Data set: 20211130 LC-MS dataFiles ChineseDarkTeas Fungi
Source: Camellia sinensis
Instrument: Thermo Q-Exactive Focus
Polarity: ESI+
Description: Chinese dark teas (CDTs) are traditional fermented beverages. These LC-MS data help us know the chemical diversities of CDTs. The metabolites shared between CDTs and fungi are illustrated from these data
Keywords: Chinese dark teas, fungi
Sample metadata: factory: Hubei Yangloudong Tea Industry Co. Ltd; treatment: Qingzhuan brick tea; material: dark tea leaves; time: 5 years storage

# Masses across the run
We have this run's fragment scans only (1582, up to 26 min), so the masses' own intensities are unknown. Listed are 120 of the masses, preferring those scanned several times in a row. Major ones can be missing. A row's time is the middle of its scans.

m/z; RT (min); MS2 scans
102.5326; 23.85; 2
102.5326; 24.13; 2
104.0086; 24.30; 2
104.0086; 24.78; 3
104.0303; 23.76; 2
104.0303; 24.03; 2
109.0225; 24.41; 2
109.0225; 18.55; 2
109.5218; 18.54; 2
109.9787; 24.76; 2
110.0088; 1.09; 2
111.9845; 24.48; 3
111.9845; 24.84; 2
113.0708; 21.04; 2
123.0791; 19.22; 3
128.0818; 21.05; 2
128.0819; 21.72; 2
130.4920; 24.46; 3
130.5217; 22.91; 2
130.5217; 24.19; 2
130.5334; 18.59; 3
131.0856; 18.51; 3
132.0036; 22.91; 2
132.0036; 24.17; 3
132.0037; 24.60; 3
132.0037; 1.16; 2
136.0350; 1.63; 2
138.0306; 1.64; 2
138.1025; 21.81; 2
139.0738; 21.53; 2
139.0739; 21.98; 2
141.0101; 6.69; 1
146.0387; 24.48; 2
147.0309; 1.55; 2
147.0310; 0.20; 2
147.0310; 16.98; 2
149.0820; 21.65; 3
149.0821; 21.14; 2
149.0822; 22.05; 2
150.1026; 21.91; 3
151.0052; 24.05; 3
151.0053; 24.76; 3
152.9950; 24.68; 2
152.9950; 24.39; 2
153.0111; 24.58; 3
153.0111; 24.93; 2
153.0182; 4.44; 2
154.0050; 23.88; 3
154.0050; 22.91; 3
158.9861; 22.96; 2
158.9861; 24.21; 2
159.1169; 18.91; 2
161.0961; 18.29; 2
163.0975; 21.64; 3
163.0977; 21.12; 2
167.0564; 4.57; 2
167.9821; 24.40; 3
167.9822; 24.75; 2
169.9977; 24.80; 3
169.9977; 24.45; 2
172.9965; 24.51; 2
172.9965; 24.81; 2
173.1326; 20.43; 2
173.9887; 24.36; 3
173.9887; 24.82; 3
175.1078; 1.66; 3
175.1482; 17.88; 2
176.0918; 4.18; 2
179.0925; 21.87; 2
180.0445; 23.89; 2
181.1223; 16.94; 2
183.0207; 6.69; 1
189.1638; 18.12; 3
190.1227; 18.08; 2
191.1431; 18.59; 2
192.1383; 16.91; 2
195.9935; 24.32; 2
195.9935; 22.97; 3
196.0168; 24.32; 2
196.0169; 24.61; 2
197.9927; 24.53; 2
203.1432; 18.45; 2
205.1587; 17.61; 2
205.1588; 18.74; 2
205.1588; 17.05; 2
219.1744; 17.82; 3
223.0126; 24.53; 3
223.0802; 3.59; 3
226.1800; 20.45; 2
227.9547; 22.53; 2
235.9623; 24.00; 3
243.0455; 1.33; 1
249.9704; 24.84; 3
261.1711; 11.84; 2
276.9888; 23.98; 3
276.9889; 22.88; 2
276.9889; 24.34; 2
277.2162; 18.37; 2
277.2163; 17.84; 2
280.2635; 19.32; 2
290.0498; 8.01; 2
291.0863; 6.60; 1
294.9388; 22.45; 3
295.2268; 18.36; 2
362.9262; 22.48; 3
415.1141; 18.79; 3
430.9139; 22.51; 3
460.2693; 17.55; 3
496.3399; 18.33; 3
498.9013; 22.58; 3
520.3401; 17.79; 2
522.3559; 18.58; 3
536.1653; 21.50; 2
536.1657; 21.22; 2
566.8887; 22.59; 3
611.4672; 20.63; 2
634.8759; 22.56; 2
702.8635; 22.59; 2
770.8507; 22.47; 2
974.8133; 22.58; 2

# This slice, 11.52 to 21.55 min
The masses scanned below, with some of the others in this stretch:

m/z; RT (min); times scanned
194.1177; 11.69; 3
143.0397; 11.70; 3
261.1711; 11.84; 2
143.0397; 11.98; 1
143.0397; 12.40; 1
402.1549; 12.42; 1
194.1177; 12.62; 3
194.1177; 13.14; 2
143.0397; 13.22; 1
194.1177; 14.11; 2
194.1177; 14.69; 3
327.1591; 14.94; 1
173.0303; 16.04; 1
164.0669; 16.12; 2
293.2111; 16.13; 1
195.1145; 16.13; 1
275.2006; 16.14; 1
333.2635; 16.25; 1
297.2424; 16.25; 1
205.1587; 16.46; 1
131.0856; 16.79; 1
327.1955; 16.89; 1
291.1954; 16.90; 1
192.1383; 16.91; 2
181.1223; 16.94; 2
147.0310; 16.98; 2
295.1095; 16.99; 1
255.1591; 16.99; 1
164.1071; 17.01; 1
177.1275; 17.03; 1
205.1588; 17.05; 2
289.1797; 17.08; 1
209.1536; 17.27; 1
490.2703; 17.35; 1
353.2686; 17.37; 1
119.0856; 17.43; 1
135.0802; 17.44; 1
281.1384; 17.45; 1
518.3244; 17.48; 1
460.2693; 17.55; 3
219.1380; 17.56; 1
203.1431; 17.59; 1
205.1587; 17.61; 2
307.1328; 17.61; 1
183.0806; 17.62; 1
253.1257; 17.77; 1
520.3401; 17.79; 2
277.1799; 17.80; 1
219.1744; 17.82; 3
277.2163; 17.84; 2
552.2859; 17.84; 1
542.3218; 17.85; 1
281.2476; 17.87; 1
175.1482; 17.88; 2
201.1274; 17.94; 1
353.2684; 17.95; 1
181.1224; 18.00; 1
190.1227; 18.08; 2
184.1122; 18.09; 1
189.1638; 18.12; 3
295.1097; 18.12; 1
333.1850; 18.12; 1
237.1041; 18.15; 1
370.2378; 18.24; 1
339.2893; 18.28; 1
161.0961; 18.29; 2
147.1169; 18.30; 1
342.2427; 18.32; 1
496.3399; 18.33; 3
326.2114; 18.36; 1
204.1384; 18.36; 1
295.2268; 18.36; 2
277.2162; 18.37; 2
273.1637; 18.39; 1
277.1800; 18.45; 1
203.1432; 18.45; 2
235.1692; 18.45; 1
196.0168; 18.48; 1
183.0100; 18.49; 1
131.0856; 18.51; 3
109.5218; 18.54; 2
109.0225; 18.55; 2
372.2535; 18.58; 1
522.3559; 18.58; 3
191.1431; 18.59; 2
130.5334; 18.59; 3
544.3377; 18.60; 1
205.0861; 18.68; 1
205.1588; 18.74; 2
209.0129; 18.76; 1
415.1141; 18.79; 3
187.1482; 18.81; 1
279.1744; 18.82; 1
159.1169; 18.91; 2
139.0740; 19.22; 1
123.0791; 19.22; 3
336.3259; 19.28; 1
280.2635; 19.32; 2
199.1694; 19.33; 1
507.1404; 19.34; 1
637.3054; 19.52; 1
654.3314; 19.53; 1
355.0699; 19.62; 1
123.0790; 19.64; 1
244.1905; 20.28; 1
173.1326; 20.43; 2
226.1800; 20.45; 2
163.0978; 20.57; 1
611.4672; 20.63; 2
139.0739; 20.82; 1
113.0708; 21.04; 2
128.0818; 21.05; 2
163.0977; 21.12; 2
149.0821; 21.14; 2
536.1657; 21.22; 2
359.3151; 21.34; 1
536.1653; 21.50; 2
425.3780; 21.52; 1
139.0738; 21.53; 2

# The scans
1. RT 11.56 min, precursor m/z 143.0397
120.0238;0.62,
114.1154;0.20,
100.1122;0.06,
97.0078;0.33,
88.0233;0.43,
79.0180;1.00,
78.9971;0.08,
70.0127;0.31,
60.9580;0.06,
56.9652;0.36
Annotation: No formula scored well. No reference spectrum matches.

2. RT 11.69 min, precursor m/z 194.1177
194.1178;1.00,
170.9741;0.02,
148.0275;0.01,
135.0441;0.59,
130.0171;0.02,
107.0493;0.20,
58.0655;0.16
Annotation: C11H16NO2+; most likely C11H16NO2 as [M]+. No structure assigned. Confidence 0.87.
Peak formulas, by exact mass:
194.1178: C11H16NO2+ (precursor)
135.0441: C8H7O2+
107.0493: C7H7O+
58.0655: C3H8N+
Possible structures for C11H16NO2 [M]+ (probability):
(4-carboxyphenyl)methyl-trimethylazanium, C[N+](C)(C)Cc1ccc(C(=O)O)cc1 52%
(3-carboxyphenyl)methyl-trimethylazanium, C[N+](C)(C)Cc1cccc(C(=O)O)c1 6%
something else 42%

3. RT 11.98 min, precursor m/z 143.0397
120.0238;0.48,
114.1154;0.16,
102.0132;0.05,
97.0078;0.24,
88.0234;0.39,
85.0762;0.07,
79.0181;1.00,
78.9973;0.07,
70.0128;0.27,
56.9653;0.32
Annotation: No formula scored well. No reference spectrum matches.

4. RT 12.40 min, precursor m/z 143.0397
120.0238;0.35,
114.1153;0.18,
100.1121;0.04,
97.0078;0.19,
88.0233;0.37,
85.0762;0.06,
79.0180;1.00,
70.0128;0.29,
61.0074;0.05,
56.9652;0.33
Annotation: No formula scored well. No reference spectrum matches.

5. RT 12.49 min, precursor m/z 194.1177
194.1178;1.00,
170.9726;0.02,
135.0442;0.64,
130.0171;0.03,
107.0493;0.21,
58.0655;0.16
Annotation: C11H16NO2+; most likely C11H16NO2 as [M]+. No structure assigned. Confidence 0.88.
Peak formulas, by exact mass:
194.1178: C11H16NO2+ (precursor)
135.0442: C8H7O2+
107.0493: C7H7O+
58.0655: C3H8N+
Possible structures for C11H16NO2 [M]+ (probability):
(4-carboxyphenyl)methyl-trimethylazanium, C[N+](C)(C)Cc1ccc(C(=O)O)cc1 52%
(3-carboxyphenyl)methyl-trimethylazanium, C[N+](C)(C)Cc1cccc(C(=O)O)c1 6%
something else 42%

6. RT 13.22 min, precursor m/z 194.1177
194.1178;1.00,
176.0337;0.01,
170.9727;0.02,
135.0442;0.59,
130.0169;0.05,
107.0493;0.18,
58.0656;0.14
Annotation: C11H16NO2+; most likely C11H16NO2 as [M]+. No structure assigned. Confidence 0.87.
Peak formulas, by exact mass:
194.1178: C11H16NO2+ (precursor)
135.0442: C8H7O2+
107.0493: C7H7O+
58.0656: C3H8N+
Possible structures for C11H16NO2 [M]+ (probability):
(4-carboxyphenyl)methyl-trimethylazanium, C[N+](C)(C)Cc1ccc(C(=O)O)cc1 52%
(3-carboxyphenyl)methyl-trimethylazanium, C[N+](C)(C)Cc1cccc(C(=O)O)c1 6%
something else 42%

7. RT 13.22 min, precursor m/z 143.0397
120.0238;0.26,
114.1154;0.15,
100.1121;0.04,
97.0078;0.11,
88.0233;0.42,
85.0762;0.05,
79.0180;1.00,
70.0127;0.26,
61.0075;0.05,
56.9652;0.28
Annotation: No formula scored well. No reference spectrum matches.

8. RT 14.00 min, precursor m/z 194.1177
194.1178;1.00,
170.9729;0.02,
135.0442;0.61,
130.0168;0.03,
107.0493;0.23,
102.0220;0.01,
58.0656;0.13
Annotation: C11H16NO2+; most likely C11H16NO2 as [M]+. No structure assigned. Confidence 0.87.
Peak formulas, by exact mass:
194.1178: C11H16NO2+ (precursor)
135.0442: C8H7O2+
107.0493: C7H7O+
58.0656: C3H8N+
Possible structures for C11H16NO2 [M]+ (probability):
(4-carboxyphenyl)methyl-trimethylazanium, C[N+](C)(C)Cc1ccc(C(=O)O)cc1 52%
(3-carboxyphenyl)methyl-trimethylazanium, C[N+](C)(C)Cc1cccc(C(=O)O)c1 6%
something else 42%

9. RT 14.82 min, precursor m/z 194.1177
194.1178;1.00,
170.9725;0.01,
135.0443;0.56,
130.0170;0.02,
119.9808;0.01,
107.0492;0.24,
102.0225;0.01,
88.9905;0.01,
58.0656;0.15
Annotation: C11H16NO2+; most likely C11H16NO2 as [M]+. No structure assigned. Confidence 0.87.
Peak formulas, by exact mass:
194.1178: C11H16NO2+ (precursor)
135.0443: C8H7O2+
107.0492: C7H7O+
58.0656: C3H8N+
Possible structures for C11H16NO2 [M]+ (probability):
(4-carboxyphenyl)methyl-trimethylazanium, C[N+](C)(C)Cc1ccc(C(=O)O)cc1 52%
(3-carboxyphenyl)methyl-trimethylazanium, C[N+](C)(C)Cc1cccc(C(=O)O)c1 6%
something else 42%

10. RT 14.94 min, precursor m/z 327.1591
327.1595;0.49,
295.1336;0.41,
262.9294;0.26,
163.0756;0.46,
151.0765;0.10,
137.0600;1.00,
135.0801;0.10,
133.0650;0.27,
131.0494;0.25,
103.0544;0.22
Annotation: The ion is C20H23O4+. Confidence 1.00.
Peak formulas, by exact mass:
327.1595: C20H23O4+ (precursor)
295.1336: C19H19O3+
163.0756: C10H11O2+
151.0765: C9H11O2+
137.0600: C8H9O2+
135.0801: C9H11O+
133.0650: C9H9O+
131.0494: C9H7O+
103.0544: C8H7+

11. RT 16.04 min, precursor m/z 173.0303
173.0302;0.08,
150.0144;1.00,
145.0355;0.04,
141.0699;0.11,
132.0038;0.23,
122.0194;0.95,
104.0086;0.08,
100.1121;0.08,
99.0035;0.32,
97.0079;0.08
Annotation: No formula scored well. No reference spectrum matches.

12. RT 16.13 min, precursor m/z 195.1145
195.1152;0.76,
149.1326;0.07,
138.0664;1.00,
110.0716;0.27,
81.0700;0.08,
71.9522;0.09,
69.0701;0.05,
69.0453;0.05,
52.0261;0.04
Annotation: Small ions: 81.0700 C6H9+, 69.0701 C5H9+. No formula scored well. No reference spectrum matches.

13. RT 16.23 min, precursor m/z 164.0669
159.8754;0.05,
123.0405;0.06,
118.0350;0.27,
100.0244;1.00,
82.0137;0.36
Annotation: Reads as magnesium adduct ion (MgC6H10N3O+). Confidence 0.56.

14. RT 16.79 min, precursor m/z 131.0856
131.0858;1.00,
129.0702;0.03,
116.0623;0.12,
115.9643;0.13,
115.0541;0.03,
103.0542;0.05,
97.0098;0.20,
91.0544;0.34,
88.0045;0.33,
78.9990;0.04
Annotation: Best ion formula, uncertain: C10H11+.

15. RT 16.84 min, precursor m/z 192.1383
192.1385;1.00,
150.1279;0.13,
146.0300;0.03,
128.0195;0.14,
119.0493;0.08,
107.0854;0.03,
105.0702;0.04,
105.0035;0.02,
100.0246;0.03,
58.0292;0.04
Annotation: C12H18NO+; most likely C12H17NO as [M+H]+. No structure assigned. Confidence 0.94.
Peak formulas, by exact mass:
192.1385: C12H18NO+ (precursor)
150.1279: C10H16N+
119.0493: C8H7O+
107.0854: C8H11+
105.0702: C8H9+
58.0292: C2H4NO+
Possible structures for C12H17NO [M+H]+ (probability):
3-methyl-3-azatetracyclo[5.4.1.02,6.08,11]dodecan-4-one, CN1C(=O)CC2C3CC(C4CCC34)C21 6%
N-(2,6-Diethylphenyl)acetamide, CCc1cccc(CC)c1NC(C)=O 4%
DEET, CCN(CC)C(=O)c1cccc(C)c1 3%
something else 87%

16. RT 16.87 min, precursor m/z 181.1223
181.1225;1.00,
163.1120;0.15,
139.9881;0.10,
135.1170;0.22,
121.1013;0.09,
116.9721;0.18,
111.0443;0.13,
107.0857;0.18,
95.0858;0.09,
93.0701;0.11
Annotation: C11H17O2+; most likely C11H16O2 as [M+H]+. No structure assigned. Confidence 0.83.
Peak formulas, by exact mass:
181.1225: C11H17O2+ (precursor)
163.1120: C11H15O+
135.1170: C10H15+
121.1013: C9H13+
111.0443: C6H7O2+
107.0857: C8H11+
95.0858: C7H11+
93.0701: C7H9+

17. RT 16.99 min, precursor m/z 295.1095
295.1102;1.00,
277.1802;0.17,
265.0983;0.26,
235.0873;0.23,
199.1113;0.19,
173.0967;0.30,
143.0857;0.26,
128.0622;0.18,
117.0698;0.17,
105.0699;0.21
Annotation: Best ion formula, uncertain: C16H20ClO3+. Confidence 0.71.
Peak formulas, by exact mass:
295.1102: C16H20ClO3+ (precursor)
199.1113: C14H15O+
173.0967: C12H13O+
143.0857: C11H11+
128.0622: C10H8+•
117.0698: C9H9+
105.0699: C8H9+

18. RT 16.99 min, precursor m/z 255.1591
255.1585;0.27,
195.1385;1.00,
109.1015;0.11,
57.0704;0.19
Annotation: C14H23O4+; most likely C14H22O4 as [M+H]+. No structure assigned. Confidence 0.82.
Peak formulas, by exact mass:
255.1585: C14H23O4+ (precursor)
195.1385: C12H19O2+
109.1015: C8H13+
57.0704: C4H9+
Possible structures for C14H22O4 [M+H]+ (probability):
3,4-diacetyl-3-butylhexane-2,5-dione, CCCCC(C(C)=O)(C(C)=O)C(C(C)=O)C(C)=O 12%
CCCCCC=CC1OC2CC3(CO)OC3C1O2 7%
CCCC1CC(C(=O)OC)C(=O)C(C(C)C)C1=O 7%
something else 74%

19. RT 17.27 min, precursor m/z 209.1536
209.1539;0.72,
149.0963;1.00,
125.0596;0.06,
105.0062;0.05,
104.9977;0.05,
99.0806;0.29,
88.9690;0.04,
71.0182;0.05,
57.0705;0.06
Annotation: C13H21O2+; most likely C13H20O2 as [M+H]+. No structure assigned. Confidence 0.75.
Peak formulas, by exact mass:
209.1539: C13H21O2+ (precursor)
149.0963: C10H13O+
125.0596: C7H9O2+
99.0806: C6H11O+
57.0705: C4H9+

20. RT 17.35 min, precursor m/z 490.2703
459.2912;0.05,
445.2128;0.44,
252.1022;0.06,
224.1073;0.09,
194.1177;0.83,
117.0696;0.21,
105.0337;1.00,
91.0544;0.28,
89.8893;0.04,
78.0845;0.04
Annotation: Best ion formula, uncertain: C29H36N3O4+. Confidence 0.80.
Peak formulas, by exact mass:
445.2128: C27H29N2O4+
252.1022: C16H14NO2+
224.1073: C15H14NO+
194.1177: C11H16NO2+
117.0696: C9H9+
105.0337: C7H5O+
91.0544: C7H7+

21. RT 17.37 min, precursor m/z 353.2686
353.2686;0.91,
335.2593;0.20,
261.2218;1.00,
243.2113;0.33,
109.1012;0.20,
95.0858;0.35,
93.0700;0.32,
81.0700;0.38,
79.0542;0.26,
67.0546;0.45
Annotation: Probably MG 18:3, C21H36O4, as [M+H]+. Confidence 0.89.
Peak formulas, by exact mass:
353.2686: C21H37O4+ (precursor)
335.2593: C21H35O3+
261.2218: C18H29O+
243.2113: C18H27+
109.1012: C8H13+
95.0858: C7H11+
93.0700: C7H9+
81.0700: C6H9+
79.0542: C6H7+
67.0546: C5H7+

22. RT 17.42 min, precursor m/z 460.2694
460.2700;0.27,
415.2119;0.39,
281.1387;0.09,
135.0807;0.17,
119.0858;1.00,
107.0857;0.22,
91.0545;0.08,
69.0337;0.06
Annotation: Best ion formula, uncertain: C26H38NO6+. This scan alone may not settle the call. Confidence 0.73.
Peak formulas, by exact mass:
460.2700: C26H38NO6+ (precursor)
415.2119: C24H31O6+
281.1387: C15H21O5+
135.0807: C9H11O+
119.0858: C9H11+
107.0857: C8H11+
91.0545: C7H7+
69.0337: C4H5O+

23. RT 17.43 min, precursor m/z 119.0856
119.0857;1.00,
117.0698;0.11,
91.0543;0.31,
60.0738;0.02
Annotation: The ion is C9H11+. Confidence 1.00.
Peak formulas, by exact mass:
119.0857: C9H11+ (precursor)
91.0543: C7H7+

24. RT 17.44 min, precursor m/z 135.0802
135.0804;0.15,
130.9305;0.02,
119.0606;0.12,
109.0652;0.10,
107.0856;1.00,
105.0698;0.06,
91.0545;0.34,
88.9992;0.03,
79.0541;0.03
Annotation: C9H11O+; most likely C9H10O as [M+H]+. No structure assigned. Confidence 0.87.
Peak formulas, by exact mass:
135.0804: C9H11O+ (precursor)
109.0652: C7H9O+
107.0856: C8H11+
105.0698: C8H9+
91.0545: C7H7+
Possible structures for C9H10O [M+H]+ (probability):
3,4-Dimethylbenzaldehyde, Cc1ccc(C=O)cc1C 15%
2,4-Dimethylbenzaldehyde, Cc1ccc(C=O)c(C)c1 7%
3,5-Dimethylbenzaldehyde, Cc1cc(C)cc(C=O)c1 4%
something else 74%

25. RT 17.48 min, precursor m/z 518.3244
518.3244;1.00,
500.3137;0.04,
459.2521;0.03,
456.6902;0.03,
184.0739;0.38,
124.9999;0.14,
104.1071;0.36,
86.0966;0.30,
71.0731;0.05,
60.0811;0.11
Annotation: C26H49NO7P+; most likely C26H48NO7P as [M+H]+. No structure assigned. Confidence 0.88. Class: Glycerophospholipids.
Peak formulas, by exact mass:
518.3244: C26H49NO7P+ (precursor)
500.3137: C26H47NO6P+
459.2521: C23H40O7P+
184.0739: C5H15NO4P+
124.9999: C2H6O4P+
104.1071: C5H14NO+
86.0966: C5H12N+
60.0811: C3H10N+

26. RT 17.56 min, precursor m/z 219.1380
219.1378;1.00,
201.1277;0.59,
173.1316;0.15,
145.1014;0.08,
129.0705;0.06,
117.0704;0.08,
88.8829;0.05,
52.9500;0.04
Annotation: [M+H]+ of C14H18O2; a weak lead is Pterosin B, Cc1cc2c(c(C)c1CCO)C(=O)C(C)C2 or something close to it. Confidence 0.60.
Peak formulas, by exact mass:
219.1378: C14H19O2+ (precursor)
201.1277: C14H17O+
145.1014: C11H13+
129.0705: C10H9+
117.0704: C9H9+
Possible structures for C14H18O2 [M+H]+ (probability):
Pterosin B, Cc1cc2c(c(C)c1CCO)C(=O)C(C)C2 44%
5-ethyl-3-hydroxy-3,8-dimethyl-1,2-dihydroazulen-6-one, CCc1cc2c(c(C)cc1=O)CCC2(C)O 3%
something else 53%

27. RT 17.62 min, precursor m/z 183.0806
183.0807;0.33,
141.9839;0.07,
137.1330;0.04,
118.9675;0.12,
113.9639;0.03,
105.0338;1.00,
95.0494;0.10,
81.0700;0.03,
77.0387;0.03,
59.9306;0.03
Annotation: [M+H]+ of C13H10O, probably Benzophenone, O=C(c1ccccc1)c1ccccc1. Confidence 0.89. Class: Benzene and substituted derivatives.
Peak formulas, by exact mass:
183.0807: C13H11O+ (precursor)
105.0338: C7H5O+ benzoyl
95.0494: C6H7O+
Possible structures for C13H10O [M+H]+ (probability):
Benzophenone, O=C(c1ccccc1)c1ccccc1 89%
something else 11%

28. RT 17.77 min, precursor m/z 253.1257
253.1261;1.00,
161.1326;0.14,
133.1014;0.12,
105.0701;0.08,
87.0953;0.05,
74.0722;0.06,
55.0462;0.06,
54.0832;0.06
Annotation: C14H21O2S+; most likely C14H20O2S as [M+H]+. No structure assigned. This scan alone may not settle the call. Confidence 0.78.
Peak formulas, by exact mass:
253.1261: C14H21O2S+ (precursor)
161.1326: C12H17+
133.1014: C10H13+
105.0701: C8H9+

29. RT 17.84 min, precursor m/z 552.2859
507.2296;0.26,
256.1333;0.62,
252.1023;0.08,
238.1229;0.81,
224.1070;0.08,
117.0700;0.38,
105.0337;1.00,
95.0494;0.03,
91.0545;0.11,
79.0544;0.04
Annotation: C34H38N3O4+; most likely C34H34N2O4 as [M+NH4]+. No structure assigned. Confidence 0.84.
Peak formulas, by exact mass:
507.2296: C32H31N2O4+
256.1333: C16H18NO2+
252.1023: C16H14NO2+
238.1229: C16H16NO+
224.1070: C15H14NO+
117.0700: C9H9+
105.0337: C7H5O+
91.0545: C7H7+
79.0544: C6H7+
Possible structures for C34H34N2O4 [M+NH4]+ (probability):
O=C(NC(COC(=O)C(CCCc1ccccc1)NC(=O)c1ccccc1)Cc1ccccc1)c1ccccc1 (in silico) 14%
something else 86%

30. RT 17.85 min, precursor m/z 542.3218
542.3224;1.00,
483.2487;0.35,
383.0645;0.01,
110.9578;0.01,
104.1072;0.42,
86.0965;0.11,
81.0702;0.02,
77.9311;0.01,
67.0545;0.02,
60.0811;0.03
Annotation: C26H50NNaO7P+; most likely C26H50NO7P as [M+Na]+. No structure assigned. Confidence 0.94. Class: Glycerophospholipids.
Peak formulas, by exact mass:
542.3224: C26H50NNaO7P+ (precursor)
483.2487: C23H41NaO7P+
104.1072: C5H14NO+
86.0965: C5H12N+
81.0702: C6H9+
60.0811: C3H10N+

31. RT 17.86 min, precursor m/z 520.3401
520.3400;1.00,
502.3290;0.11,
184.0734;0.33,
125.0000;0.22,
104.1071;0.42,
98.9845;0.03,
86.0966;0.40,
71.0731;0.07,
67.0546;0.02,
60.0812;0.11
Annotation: Appears at about the same time as scan 30, and the two masses fit one molecule, C26H50NO7P, as [M+Na]+ there and [M+H]+ here. Level 3: LPC 18:2 | C26H50NO7P | [M+H]+.
Peak formulas, by exact mass:
520.3400: C26H51NO7P+ (precursor)
502.3290: C26H49NO6P+
184.0734: C5H15NO4P+
125.0000: C2H6O4P+
104.1071: C5H14NO+
98.9845: H4O4P+
86.0966: C5H12N+
67.0546: C5H7+
60.0812: C3H10N+

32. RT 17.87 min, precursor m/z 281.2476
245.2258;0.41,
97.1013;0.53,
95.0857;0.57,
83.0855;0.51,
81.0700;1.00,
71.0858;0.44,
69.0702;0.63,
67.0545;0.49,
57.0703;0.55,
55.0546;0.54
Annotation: The ion is C18H33O2+. Confidence 1.00. Class: Fatty Acyls.
Peak formulas, by exact mass:
245.2258: C18H29+
97.1013: C7H13+
95.0857: C7H11+
83.0855: C6H11+
81.0700: C6H9+
71.0858: C5H11+
69.0702: C5H9+
67.0545: C5H7+
57.0703: C4H9+
55.0546: C4H7+

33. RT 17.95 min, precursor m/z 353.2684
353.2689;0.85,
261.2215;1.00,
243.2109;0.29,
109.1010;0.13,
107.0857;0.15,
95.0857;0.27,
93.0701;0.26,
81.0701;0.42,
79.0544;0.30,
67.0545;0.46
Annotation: Tentatively the lipid MG 18:3 (C21H36O4, [M+H]+). Confidence 0.51.
Peak formulas, by exact mass:
353.2689: C21H37O4+ (precursor)
261.2215: C18H29O+
243.2109: C18H27+
109.1010: C8H13+
107.0857: C8H11+
95.0857: C7H11+
93.0701: C7H9+
81.0701: C6H9+
79.0544: C6H7+
67.0545: C5H7+

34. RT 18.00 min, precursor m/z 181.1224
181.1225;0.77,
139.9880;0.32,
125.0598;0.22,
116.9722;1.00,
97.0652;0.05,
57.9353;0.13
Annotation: The ion is C11H17O2+. This scan alone may not settle the call. Some main peaks are unassigned, so the spectrum may be mixed.

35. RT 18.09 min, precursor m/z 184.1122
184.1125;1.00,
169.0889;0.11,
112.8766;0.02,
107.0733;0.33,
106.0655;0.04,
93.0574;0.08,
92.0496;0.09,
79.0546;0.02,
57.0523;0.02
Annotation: [M+H]+ of C13H13N; a weak lead is 4-methyl-N-phenylaniline, Cc1ccc(Nc2ccccc2)cc1 or something close to it. Confidence 0.53. Class: Benzene and substituted derivatives.
Peak formulas, by exact mass:
184.1125: C13H14N+ (precursor)
169.0889: C12H11N+•
107.0733: C7H9N+•
106.0655: C7H8N+
93.0574: C6H7N+•
92.0496: C6H6N+
79.0546: C6H7+

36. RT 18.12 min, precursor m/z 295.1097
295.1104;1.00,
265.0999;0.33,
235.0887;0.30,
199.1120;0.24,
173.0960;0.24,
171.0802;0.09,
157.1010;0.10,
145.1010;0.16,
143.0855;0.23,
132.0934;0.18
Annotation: Best ion formula, uncertain: C16H20ClO3+. Confidence 0.71.
Peak formulas, by exact mass:
295.1104: C16H20ClO3+ (precursor)
265.0999: C15H18ClO2+
235.0887: C14H16ClO+
199.1120: C14H15O+
173.0960: C12H13O+
171.0802: C12H11O+
157.1010: C12H13+
145.1010: C11H13+
143.0855: C11H11+
132.0934: C10H12+•

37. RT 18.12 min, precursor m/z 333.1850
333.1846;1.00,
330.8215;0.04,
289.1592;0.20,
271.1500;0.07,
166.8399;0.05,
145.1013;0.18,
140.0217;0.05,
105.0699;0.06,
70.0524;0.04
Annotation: Best ion formula, uncertain: C23H25O2+. This scan alone may not settle the call. Confidence 0.88.
Peak formulas, by exact mass:
333.1846: C23H25O2+ (precursor)
289.1592: C21H21O+
145.1013: C11H13+
105.0699: C8H9+

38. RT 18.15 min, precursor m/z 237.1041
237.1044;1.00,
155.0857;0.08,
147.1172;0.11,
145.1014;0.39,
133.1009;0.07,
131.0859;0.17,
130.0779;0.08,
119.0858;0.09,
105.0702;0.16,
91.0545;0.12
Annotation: Ranked ion formulas (unconfirmed): C14H18ClO+ 0.70. Assuming C14H18ClO+: fragments: 155.0857 C12H11+, 147.1172 C11H15+, 145.1014 C11H13+, 133.1009 C10H13+, 131.0859 C10H11+, 119.0858 C9H11+, 105.0702 C8H9+, 91.0545 C7H7+. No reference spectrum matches.

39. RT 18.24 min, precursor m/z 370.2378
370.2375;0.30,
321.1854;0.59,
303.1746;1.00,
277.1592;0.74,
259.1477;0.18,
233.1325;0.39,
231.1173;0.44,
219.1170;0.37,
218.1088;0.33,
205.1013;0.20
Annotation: C23H32NO3+; most likely C23H28O3 as [M+NH4]+. No structure assigned. Confidence 0.84.
Peak formulas, by exact mass:
370.2375: C23H32NO3+ (precursor)
321.1854: C22H25O2+
303.1746: C22H23O+
277.1592: C20H21O+
259.1477: C20H19+

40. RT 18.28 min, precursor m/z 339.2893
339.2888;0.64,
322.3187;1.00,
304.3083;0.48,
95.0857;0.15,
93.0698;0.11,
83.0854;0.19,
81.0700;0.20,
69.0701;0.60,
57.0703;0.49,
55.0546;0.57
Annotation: The ion is C21H39O3+. Confidence 0.96.
Peak formulas, by exact mass:
339.2888: C21H39O3+ (precursor)
95.0857: C7H11+
93.0698: C7H9+
83.0854: C6H11+
81.0700: C6H9+
69.0701: C5H9+
57.0703: C4H9+
55.0546: C4H7+

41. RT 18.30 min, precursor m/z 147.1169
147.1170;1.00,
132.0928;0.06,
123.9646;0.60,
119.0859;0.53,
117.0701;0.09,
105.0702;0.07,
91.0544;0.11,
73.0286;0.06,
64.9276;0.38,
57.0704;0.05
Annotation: The ion is C11H15+.

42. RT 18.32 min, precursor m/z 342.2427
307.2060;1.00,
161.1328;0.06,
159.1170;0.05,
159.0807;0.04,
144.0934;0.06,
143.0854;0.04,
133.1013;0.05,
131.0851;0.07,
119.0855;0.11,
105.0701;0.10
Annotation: C22H32NO2+; most likely C22H28O2 as [M+NH4]+. No structure assigned. Confidence 0.95.
Peak formulas, by exact mass:
307.2060: C22H27O+
161.1328: C12H17+
159.1170: C12H15+
159.0807: C11H11O+
133.1013: C10H13+
131.0851: C10H11+
119.0855: C9H11+
105.0701: C8H9+

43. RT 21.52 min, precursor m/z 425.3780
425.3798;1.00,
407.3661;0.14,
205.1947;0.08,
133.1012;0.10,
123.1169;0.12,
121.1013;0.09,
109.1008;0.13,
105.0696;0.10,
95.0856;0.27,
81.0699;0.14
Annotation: The ion is C30H49O+. Confidence 1.00. Class: Prenol lipids.
Peak formulas, by exact mass:
425.3798: C30H49O+ (precursor)
205.1947: C15H25+
133.1012: C10H13+
123.1169: C9H15+
121.1013: C9H13+
109.1008: C8H13+
105.0696: C8H9+
95.0856: C7H11+
81.0699: C6H9+
Possible structures (probability):
Olean-12-en-3-one, CC1(C)CCC2(C)CCC3(C)C(=CCC4C5(C)CCC(=O)C(C)(C)C5CCC43C)C2C1 as [M+H]+ 6%
Betulin, C=C(C)C1CCC2(CO)CCC3(C)C(CCC4C5(C)CCC(O)C(C)(C)C5CCC43C)C12 as [M+H-H2O]+ 5%
CC(C)C1CCC2C1(C)CCC1(C)C3CCC4C(C)(C)C(=O)CCC4(C)C3=CCC21C as [M+H]+ 3%
something else 86%

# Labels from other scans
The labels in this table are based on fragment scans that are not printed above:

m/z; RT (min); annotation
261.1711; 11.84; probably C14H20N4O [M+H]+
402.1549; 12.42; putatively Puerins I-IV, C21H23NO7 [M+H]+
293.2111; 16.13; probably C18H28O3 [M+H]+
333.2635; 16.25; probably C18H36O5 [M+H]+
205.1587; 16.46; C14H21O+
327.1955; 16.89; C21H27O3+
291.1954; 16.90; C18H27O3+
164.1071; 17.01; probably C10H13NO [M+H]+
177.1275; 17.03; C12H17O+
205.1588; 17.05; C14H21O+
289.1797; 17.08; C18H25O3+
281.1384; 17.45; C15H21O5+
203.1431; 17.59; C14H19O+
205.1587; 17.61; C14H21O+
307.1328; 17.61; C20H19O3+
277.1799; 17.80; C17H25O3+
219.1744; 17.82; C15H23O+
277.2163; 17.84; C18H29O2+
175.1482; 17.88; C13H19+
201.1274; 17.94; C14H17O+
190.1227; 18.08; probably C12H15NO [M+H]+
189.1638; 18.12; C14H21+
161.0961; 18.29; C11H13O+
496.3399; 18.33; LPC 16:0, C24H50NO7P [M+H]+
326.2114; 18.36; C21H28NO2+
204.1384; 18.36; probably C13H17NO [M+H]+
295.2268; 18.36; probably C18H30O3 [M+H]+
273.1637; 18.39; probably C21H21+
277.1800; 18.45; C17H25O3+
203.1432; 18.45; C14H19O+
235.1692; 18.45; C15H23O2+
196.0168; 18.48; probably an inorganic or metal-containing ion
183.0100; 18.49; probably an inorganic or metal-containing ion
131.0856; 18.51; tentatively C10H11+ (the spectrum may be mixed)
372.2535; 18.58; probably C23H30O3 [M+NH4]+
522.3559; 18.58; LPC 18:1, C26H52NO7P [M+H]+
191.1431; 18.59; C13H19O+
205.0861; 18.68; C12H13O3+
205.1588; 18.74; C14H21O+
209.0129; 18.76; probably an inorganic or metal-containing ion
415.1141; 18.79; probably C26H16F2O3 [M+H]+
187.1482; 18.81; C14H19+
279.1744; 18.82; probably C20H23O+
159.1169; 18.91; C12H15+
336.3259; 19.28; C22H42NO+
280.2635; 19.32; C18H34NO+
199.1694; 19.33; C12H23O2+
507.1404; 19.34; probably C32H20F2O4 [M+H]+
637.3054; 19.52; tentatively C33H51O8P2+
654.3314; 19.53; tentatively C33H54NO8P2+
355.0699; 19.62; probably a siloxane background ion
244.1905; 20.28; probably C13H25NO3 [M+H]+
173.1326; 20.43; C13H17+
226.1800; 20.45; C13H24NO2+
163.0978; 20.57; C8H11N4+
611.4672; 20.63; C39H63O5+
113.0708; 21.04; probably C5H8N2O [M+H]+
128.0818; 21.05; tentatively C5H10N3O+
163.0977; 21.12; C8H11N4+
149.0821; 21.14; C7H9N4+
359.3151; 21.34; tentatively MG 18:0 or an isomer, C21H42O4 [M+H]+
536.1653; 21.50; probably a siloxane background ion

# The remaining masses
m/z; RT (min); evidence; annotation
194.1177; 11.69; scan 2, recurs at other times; probably C11H16NO2 [M]+ (perhaps background, or a peak's tail)
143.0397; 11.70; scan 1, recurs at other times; not assigned (perhaps background, or a peak's tail)
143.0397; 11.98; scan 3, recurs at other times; not assigned (perhaps background, or a peak's tail)
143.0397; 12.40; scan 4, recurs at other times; not assigned (perhaps background, or a peak's tail)
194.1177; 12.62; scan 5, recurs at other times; probably C11H16NO2 [M]+ (perhaps background, or a peak's tail)
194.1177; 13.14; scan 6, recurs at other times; probably C11H16NO2 [M]+ (perhaps background, or a peak's tail)
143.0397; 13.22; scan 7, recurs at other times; not assigned (perhaps background, or a peak's tail)
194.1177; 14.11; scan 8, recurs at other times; probably C11H16NO2 [M]+ (perhaps background, or a peak's tail)
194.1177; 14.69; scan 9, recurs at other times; probably C11H16NO2 [M]+ (perhaps background, or a peak's tail)
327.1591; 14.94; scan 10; C20H23O4+
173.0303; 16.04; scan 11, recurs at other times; not assigned (perhaps background, or a peak's tail)
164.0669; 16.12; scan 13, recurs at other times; probably a magnesium adduct ion (perhaps background, or a peak's tail)
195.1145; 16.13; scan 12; not assigned
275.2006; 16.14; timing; probably [M+H-H2O]+ of the molecule that gives 293.2111 (C18H28O3)
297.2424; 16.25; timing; probably [M+H-2H2O]+ of the molecule that gives 333.2635 (C18H36O5)
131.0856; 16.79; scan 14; tentatively C10H11+
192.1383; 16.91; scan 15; probably C12H17NO [M+H]+
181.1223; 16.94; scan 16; probably C11H16O2 [M+H]+
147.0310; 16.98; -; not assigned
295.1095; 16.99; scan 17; tentatively C16H20ClO3+
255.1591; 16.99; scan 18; probably C14H22O4 [M+H]+
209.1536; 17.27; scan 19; probably C13H20O2 [M+H]+
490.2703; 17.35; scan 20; tentatively C29H36N3O4+
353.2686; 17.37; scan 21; likely MG 18:3, C21H36O4 [M+H]+
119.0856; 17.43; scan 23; C9H11+
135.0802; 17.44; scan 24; probably C9H10O [M+H]+
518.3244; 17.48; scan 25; probably C26H48NO7P [M+H]+
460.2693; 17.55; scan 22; tentatively C26H38NO6+
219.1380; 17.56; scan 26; tentatively Pterosin B or an isomer, C14H18O2 [M+H]+
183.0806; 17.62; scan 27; likely Benzophenone, C13H10O [M+H]+, usually a lab contaminant
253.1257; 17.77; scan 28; probably C14H20O2S [M+H]+
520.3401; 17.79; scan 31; LPC 18:2, C26H50NO7P [M+H]+
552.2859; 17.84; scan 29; probably C34H34N2O4 [M+NH4]+
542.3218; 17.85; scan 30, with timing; probably [M+Na]+ of the molecule that gives 520.3401 (LPC 18:2)
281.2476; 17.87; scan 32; C18H33O2+
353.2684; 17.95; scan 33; tentatively MG 18:3, C21H36O4 [M+H]+
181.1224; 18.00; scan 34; probably C11H17O2+ (the spectrum may be mixed)
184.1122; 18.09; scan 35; tentatively 4-methyl-N-phenylaniline or an isomer, C13H13N [M+H]+, usually a lab contaminant
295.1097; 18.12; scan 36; tentatively C16H20ClO3+
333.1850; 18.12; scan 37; tentatively C23H25O2+
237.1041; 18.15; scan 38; not assigned
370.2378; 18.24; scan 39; probably C23H28O3 [M+NH4]+
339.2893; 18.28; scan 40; C21H39O3+
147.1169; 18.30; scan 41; probably C11H15+
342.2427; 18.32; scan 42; probably C22H28O2 [M+NH4]+
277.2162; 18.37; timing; probably [M+H-H2O]+ of the molecule that gives 295.2268 (C18H30O3)
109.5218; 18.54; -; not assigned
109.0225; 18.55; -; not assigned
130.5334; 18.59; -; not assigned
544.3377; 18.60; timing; probably [M+Na]+ of the molecule that gives 522.3559 (LPC 18:1)
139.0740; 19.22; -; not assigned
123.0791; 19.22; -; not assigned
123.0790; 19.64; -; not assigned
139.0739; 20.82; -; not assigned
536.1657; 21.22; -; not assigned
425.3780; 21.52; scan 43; C30H49O+
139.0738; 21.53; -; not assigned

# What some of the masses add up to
- At 16.13 min, 2 masses probably come from one molecule, C18H28O3: 293.2111 [M+H]+ and 275.2006 [M+H-H2O]+.
- At 16.25 min, 2 masses probably come from one molecule, C18H36O5: 333.2635 [M+H]+ and 297.2424 [M+H-2H2O]+.
- At 17.79 min, 2 masses probably come from one molecule, LPC 18:2 (C26H50NO7P): 520.3401 [M+H]+ and 542.3218 [M+Na]+.
- At 18.36 min, 2 masses probably come from one molecule, C18H30O3: 295.2268 [M+H]+ and 277.2162 [M+H-H2O]+.
- At 18.58 min, 2 masses probably come from one molecule, LPC 18:1 (C26H52NO7P): 522.3559 [M+H]+ and 544.3377 [M+Na]+.